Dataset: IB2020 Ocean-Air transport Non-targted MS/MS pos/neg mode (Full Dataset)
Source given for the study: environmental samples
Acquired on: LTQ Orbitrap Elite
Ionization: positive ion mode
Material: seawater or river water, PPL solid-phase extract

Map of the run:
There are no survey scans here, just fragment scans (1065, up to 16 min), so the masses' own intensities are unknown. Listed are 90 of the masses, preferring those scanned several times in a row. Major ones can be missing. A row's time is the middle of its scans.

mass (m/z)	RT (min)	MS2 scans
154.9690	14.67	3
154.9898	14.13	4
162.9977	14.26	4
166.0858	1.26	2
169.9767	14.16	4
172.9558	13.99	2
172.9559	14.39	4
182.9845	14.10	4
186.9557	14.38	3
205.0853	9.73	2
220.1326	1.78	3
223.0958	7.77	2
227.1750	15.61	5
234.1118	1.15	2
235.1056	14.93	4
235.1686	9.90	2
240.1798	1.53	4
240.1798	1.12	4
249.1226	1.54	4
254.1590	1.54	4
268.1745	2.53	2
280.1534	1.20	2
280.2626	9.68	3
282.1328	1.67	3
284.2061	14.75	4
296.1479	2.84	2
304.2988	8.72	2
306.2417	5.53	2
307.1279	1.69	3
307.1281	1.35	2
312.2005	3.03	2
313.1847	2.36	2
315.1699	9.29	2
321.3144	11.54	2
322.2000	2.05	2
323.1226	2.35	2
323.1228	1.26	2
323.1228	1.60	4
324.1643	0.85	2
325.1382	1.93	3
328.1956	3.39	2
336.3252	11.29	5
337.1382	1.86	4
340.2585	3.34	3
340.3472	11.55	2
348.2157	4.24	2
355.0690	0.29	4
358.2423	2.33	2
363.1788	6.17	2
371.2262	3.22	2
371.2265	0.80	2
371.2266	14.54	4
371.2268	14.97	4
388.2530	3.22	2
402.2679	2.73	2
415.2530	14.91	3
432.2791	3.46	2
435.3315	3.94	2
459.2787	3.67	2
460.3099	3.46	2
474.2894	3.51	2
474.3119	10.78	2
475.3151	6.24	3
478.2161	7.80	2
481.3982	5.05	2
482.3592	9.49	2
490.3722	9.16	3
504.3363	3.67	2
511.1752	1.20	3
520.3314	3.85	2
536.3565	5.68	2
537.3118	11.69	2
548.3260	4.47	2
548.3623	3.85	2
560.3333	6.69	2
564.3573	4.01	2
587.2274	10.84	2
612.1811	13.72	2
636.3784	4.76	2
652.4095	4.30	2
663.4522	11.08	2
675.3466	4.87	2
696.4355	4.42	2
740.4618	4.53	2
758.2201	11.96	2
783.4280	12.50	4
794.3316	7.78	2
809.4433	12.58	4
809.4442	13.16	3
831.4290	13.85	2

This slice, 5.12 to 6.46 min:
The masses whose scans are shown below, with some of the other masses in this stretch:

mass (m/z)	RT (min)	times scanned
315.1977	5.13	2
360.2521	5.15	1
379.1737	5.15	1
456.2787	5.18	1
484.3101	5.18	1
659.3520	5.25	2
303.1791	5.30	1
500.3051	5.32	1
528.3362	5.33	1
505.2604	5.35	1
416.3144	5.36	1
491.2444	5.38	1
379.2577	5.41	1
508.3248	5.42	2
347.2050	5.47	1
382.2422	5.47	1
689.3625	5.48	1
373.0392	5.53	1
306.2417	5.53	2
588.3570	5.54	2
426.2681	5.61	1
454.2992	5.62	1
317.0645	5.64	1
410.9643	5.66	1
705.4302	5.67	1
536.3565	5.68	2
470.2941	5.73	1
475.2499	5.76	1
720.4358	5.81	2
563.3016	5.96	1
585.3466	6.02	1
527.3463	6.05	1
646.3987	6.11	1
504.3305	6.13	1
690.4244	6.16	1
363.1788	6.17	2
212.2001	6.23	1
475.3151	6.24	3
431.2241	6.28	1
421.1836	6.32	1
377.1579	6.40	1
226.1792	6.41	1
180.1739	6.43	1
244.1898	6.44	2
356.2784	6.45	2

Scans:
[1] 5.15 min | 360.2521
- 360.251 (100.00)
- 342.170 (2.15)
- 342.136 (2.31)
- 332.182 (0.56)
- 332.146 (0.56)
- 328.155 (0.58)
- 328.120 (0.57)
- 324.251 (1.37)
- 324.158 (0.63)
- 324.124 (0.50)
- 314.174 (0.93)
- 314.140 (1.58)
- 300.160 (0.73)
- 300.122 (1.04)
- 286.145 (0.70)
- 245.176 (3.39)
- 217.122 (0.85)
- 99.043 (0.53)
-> Best ion formula, uncertain: C22H34NO3+.

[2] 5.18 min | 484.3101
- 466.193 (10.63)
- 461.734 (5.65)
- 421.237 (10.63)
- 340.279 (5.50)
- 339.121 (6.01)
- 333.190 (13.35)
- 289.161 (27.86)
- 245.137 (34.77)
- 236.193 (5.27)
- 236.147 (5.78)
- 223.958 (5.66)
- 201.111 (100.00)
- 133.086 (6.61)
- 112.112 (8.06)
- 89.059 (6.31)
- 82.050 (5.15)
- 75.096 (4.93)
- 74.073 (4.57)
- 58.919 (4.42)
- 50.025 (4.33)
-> Low-mass fragments fit 89.059 C4H9O2+. Formula candidates: C22H46NO10+, score 0.15. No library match.

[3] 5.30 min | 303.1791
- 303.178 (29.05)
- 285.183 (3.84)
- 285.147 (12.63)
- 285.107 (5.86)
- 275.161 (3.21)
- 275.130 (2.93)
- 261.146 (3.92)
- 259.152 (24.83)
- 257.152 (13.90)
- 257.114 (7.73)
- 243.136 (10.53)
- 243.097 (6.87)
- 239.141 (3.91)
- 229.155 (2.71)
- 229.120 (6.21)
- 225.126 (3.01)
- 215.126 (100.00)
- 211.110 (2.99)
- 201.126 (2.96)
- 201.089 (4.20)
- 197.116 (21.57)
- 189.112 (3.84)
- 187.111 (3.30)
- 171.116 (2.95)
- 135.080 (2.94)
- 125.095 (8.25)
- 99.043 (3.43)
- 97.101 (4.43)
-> Best ion formula, uncertain: C15H27O6+. This ion alone may not settle the call. Confidence 0.76.

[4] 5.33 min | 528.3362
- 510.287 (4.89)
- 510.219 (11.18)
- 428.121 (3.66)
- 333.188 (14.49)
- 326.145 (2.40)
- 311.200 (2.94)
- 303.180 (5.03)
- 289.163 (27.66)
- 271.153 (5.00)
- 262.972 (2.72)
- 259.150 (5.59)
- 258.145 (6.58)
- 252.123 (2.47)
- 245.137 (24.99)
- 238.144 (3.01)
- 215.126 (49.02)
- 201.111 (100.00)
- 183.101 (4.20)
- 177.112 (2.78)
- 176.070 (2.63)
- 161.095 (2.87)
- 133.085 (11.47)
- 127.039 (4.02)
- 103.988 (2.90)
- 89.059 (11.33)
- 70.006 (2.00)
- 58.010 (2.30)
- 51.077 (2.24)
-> Ion C24H50NO11+, likely [M+NH4]+ of C24H46O11; structure open. Confidence 0.86.

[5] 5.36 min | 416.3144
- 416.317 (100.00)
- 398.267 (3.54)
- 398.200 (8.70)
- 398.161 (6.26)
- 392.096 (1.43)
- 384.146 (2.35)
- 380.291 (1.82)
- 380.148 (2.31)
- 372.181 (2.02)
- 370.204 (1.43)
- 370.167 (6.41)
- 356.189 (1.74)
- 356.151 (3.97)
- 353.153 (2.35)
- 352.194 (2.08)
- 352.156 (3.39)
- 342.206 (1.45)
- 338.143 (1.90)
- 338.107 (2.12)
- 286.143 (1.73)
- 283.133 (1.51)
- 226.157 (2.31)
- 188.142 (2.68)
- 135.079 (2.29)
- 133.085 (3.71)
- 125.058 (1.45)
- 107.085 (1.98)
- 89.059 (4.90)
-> Losses from the precursor: 2 H2O to 380.291. Low-mass fragments fit 135.079 C9H11O+, 133.085 C6H13O3+, 107.085 C8H11+, 89.059 C4H9O2+. Possible markers: 133.085 (polyethylene glycol unit), 89.059 (polyethylene glycol unit). No formula scored well. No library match.

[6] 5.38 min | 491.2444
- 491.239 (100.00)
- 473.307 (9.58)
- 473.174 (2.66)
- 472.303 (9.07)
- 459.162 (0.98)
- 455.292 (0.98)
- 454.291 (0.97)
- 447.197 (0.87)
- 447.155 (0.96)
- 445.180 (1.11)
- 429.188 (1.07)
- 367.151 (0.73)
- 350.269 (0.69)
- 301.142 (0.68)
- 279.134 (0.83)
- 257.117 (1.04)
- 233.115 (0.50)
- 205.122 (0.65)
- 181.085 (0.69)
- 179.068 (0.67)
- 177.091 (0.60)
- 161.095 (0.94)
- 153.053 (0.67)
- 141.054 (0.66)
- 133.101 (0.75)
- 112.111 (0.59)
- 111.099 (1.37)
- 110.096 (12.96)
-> Low-mass fragments fit 153.053 C8H9O3+, 141.054 C7H9O3+, 133.101 C10H13+, 110.096 C7H12N+. No formula scored well. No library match.

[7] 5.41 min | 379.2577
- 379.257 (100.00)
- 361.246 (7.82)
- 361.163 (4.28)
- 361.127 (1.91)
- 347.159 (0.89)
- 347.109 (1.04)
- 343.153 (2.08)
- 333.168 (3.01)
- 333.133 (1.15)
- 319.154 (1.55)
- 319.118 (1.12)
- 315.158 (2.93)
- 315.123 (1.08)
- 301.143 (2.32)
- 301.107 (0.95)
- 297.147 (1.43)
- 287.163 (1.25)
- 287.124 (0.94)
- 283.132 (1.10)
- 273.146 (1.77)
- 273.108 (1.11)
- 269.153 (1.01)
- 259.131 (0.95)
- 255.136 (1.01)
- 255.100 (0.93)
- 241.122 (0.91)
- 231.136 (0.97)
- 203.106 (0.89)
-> Losses from the precursor: H2O to 361.246. Best ion formula, uncertain: C21H35N2O4+. This ion alone may not settle the call.

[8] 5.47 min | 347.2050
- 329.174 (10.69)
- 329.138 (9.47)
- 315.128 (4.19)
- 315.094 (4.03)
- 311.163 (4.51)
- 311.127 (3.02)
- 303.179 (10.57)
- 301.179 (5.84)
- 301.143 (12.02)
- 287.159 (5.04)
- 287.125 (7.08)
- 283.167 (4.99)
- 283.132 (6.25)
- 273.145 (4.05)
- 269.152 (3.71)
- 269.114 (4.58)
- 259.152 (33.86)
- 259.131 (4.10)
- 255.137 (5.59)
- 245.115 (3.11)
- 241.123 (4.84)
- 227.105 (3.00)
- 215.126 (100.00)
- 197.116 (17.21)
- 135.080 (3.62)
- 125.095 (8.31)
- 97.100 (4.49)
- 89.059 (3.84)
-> Ion C17H31O7+, likely [M+H]+ of C17H30O7; structure open. A better scan would help confirm this. Confidence 0.81.
Ranked candidates:
  1,4,7,10,13-pentaoxacyclodocosane-14,22-dione, O=C1CCCCCCCC(=O)OCCOCCOCCOCCO1 as [M+H]+ 44%
  bis[2-(2-hydroxyethoxy)ethyl] nonanedioate, O=C(CCCCCCCC(=O)OCCOCCO)OCCOCCO as [M+H-H2O]+ 9%
  none of these 47%

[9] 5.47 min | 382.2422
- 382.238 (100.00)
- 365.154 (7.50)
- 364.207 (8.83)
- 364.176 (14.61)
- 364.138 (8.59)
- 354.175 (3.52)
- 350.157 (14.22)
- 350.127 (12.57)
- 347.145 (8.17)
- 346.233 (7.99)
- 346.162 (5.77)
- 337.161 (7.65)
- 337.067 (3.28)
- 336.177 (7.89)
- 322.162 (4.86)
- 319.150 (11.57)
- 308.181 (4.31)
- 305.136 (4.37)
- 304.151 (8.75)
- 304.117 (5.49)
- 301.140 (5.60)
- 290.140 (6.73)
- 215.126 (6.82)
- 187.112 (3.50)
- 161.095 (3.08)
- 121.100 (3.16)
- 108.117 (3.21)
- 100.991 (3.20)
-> Low-mass fragments fit 121.100 C9H13+. No formula scored well. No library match.

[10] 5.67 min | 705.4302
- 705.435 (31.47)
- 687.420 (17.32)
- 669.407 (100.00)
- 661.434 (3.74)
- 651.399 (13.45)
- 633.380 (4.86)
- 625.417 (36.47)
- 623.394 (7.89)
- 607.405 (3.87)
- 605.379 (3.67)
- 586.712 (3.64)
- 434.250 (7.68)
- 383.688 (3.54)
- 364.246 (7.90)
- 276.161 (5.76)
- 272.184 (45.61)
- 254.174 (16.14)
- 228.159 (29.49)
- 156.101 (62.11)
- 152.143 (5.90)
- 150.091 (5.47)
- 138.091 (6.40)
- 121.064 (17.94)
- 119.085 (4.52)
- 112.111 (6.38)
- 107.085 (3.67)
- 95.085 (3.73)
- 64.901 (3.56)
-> Losses from the precursor: 2 H2O to 669.407. Low-mass fragments fit 156.101 C8H14NO2+, 150.091 C9H12NO+, 138.091 C8H12NO+, 121.064 C8H9O+, 112.111 C7H14N+. No formula scored well. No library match.

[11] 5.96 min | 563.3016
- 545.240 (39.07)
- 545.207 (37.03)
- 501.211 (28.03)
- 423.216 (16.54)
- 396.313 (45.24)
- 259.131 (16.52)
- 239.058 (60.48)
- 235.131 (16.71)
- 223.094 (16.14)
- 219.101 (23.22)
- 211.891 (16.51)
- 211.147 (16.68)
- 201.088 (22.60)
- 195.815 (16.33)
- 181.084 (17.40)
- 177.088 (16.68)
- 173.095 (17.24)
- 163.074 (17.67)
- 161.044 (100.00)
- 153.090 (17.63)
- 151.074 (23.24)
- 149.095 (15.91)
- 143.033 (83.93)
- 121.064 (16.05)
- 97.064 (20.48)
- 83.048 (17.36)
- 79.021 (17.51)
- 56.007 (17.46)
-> Ion C25H48NaO12+, likely [M+Na]+ of C25H48O12; structure open. This ion alone may not settle the call. Confidence 0.85.

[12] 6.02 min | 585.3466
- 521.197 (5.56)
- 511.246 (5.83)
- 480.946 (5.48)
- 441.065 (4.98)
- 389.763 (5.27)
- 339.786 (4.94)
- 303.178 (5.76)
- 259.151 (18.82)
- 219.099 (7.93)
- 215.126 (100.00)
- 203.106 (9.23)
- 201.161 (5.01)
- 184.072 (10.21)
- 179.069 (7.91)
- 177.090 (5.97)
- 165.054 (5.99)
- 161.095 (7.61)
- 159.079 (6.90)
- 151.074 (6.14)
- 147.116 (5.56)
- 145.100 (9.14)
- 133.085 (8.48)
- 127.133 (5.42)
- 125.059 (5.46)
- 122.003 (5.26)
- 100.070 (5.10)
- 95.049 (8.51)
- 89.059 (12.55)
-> Best ion formula, uncertain: C27H53O13+. Confidence 0.58.
Ranked candidates for C27H52O13 [M+H]+:
  C#CCOCCOCCOCCOCCOCCOCCOCCOCCOCCOCCOCCOCCO 38%
  none of these 62%

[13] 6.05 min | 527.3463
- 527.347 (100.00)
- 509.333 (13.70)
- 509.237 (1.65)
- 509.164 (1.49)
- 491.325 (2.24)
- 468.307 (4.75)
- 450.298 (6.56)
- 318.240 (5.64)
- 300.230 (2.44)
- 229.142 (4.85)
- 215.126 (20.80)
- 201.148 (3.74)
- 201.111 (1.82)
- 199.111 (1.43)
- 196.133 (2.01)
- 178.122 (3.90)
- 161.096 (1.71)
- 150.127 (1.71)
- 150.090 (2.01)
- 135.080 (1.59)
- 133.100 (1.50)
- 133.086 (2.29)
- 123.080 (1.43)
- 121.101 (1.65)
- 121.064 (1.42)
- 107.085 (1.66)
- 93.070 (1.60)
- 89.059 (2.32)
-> Losses from the precursor: H2O to 509.333. Best ion formula, uncertain: C31H47N2O5+. Confidence 0.81.

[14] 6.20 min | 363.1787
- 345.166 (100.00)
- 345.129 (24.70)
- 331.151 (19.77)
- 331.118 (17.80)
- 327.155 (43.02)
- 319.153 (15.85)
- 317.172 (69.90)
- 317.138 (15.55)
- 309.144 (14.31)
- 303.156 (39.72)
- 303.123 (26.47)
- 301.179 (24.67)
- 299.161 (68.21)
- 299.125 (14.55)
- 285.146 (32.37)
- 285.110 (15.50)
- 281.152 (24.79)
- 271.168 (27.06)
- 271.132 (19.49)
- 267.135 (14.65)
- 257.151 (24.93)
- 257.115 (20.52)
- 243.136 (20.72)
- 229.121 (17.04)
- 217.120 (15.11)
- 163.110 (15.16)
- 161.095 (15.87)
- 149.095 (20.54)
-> Losses from the precursor: H2O to 345.166, 2 H2O to 327.155, CH2O2 to 317.172, CH2O2 + H2O to 299.161. Low-mass fragments fit 149.095 C10H13O+. No formula scored well. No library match.

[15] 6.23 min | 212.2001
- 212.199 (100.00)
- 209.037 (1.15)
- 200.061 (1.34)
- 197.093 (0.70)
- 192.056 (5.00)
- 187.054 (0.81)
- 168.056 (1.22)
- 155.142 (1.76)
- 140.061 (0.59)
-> Best ion formula, uncertain: C13H26NO+. May be an in-source fragment.

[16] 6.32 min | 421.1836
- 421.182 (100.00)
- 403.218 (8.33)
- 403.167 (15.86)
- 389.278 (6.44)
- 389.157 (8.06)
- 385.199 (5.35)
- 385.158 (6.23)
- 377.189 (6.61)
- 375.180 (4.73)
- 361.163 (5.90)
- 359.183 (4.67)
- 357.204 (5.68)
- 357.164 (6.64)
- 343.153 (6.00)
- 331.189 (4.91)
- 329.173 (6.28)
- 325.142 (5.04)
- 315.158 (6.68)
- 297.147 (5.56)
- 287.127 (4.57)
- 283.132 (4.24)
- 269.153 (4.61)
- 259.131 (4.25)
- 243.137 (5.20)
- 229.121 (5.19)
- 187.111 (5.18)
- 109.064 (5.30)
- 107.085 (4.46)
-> Losses from the precursor: CH4O to 389.157, C6H10O5 to 259.131. Best ion formula, uncertain: C22H29O8+.

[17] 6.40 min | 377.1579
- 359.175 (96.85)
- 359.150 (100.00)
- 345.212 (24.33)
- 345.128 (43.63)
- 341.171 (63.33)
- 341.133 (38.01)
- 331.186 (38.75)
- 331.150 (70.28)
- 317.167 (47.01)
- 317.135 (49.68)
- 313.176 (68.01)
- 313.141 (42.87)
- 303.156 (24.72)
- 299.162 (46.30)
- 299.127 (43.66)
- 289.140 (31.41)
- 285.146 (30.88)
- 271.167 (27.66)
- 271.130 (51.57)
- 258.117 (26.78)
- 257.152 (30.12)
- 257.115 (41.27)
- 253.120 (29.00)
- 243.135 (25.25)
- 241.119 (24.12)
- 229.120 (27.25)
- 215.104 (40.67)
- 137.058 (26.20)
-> Losses from the precursor: C2H4O2 to 317.135, CH2O2 + H2O to 313.141, C2H2O3 to 303.156, C6H10O5 to 215.104. No formula scored well. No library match.

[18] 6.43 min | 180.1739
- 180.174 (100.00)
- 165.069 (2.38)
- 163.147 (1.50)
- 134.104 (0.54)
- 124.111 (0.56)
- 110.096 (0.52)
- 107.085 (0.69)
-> Losses from the precursor: NH3 to 163.147, C4H8 to 124.111. Composition C12H22N+; not identified further. Confidence 1.00.

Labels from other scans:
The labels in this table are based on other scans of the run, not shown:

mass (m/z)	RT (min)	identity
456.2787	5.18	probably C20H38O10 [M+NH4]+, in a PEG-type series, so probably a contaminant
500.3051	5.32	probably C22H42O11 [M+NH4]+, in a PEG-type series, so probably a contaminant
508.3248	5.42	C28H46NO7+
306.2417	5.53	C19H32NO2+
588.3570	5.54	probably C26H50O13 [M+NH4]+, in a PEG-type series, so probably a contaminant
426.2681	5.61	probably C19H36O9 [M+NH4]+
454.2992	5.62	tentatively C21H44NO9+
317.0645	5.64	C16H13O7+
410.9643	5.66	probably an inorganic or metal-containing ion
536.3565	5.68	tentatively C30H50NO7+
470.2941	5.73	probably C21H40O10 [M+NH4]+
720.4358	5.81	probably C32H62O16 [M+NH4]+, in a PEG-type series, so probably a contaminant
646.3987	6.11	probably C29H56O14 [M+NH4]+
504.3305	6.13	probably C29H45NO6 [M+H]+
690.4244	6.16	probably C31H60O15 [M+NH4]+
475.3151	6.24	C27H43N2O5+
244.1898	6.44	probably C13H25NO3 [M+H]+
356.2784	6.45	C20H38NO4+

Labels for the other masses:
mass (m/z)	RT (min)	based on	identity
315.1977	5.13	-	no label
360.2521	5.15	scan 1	tentatively C22H34NO3+
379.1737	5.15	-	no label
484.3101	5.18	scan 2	no label
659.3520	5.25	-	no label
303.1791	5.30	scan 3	tentatively C15H27O6+
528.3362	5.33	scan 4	probably C24H46O11 [M+NH4]+
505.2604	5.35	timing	probably [M+Na]+ of the molecule that gives 500.3051 (C22H42O11), in a PEG-type series, so probably a contaminant
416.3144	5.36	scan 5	no label
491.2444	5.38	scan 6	no label
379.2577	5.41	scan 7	tentatively C21H35N2O4+
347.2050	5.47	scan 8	probably C17H30O7 [M+H]+
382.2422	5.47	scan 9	no label
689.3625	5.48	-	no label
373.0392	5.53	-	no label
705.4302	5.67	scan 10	no label
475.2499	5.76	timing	probably [M+Na]+ of the molecule that gives 470.2941 (C21H40O10)
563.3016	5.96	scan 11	probably C25H48O12 [M+Na]+
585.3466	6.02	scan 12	tentatively C27H53O13+
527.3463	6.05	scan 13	tentatively C31H47N2O5+
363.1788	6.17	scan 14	no label
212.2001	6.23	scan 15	tentatively C13H26NO+
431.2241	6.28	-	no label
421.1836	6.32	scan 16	tentatively C22H29O8+
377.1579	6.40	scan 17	no label
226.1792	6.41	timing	probably [M+H-H2O]+ of the molecule that gives 244.1898 (C13H25NO3)
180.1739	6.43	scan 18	C12H22N+

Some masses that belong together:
- At 5.32 min, 2 masses probably come from one molecule, C22H42O11, in a PEG-type series, so probably a contaminant: 500.3051 [M+NH4]+ and 505.2604 [M+Na]+.
- At 5.73 min, 2 masses probably come from one molecule, C21H40O10: 470.2941 [M+NH4]+ and 475.2499 [M+Na]+.
- At 6.44 min, 2 masses probably come from one molecule, C13H25NO3: 244.1898 [M+H]+ and 226.1792 [M+H-H2O]+.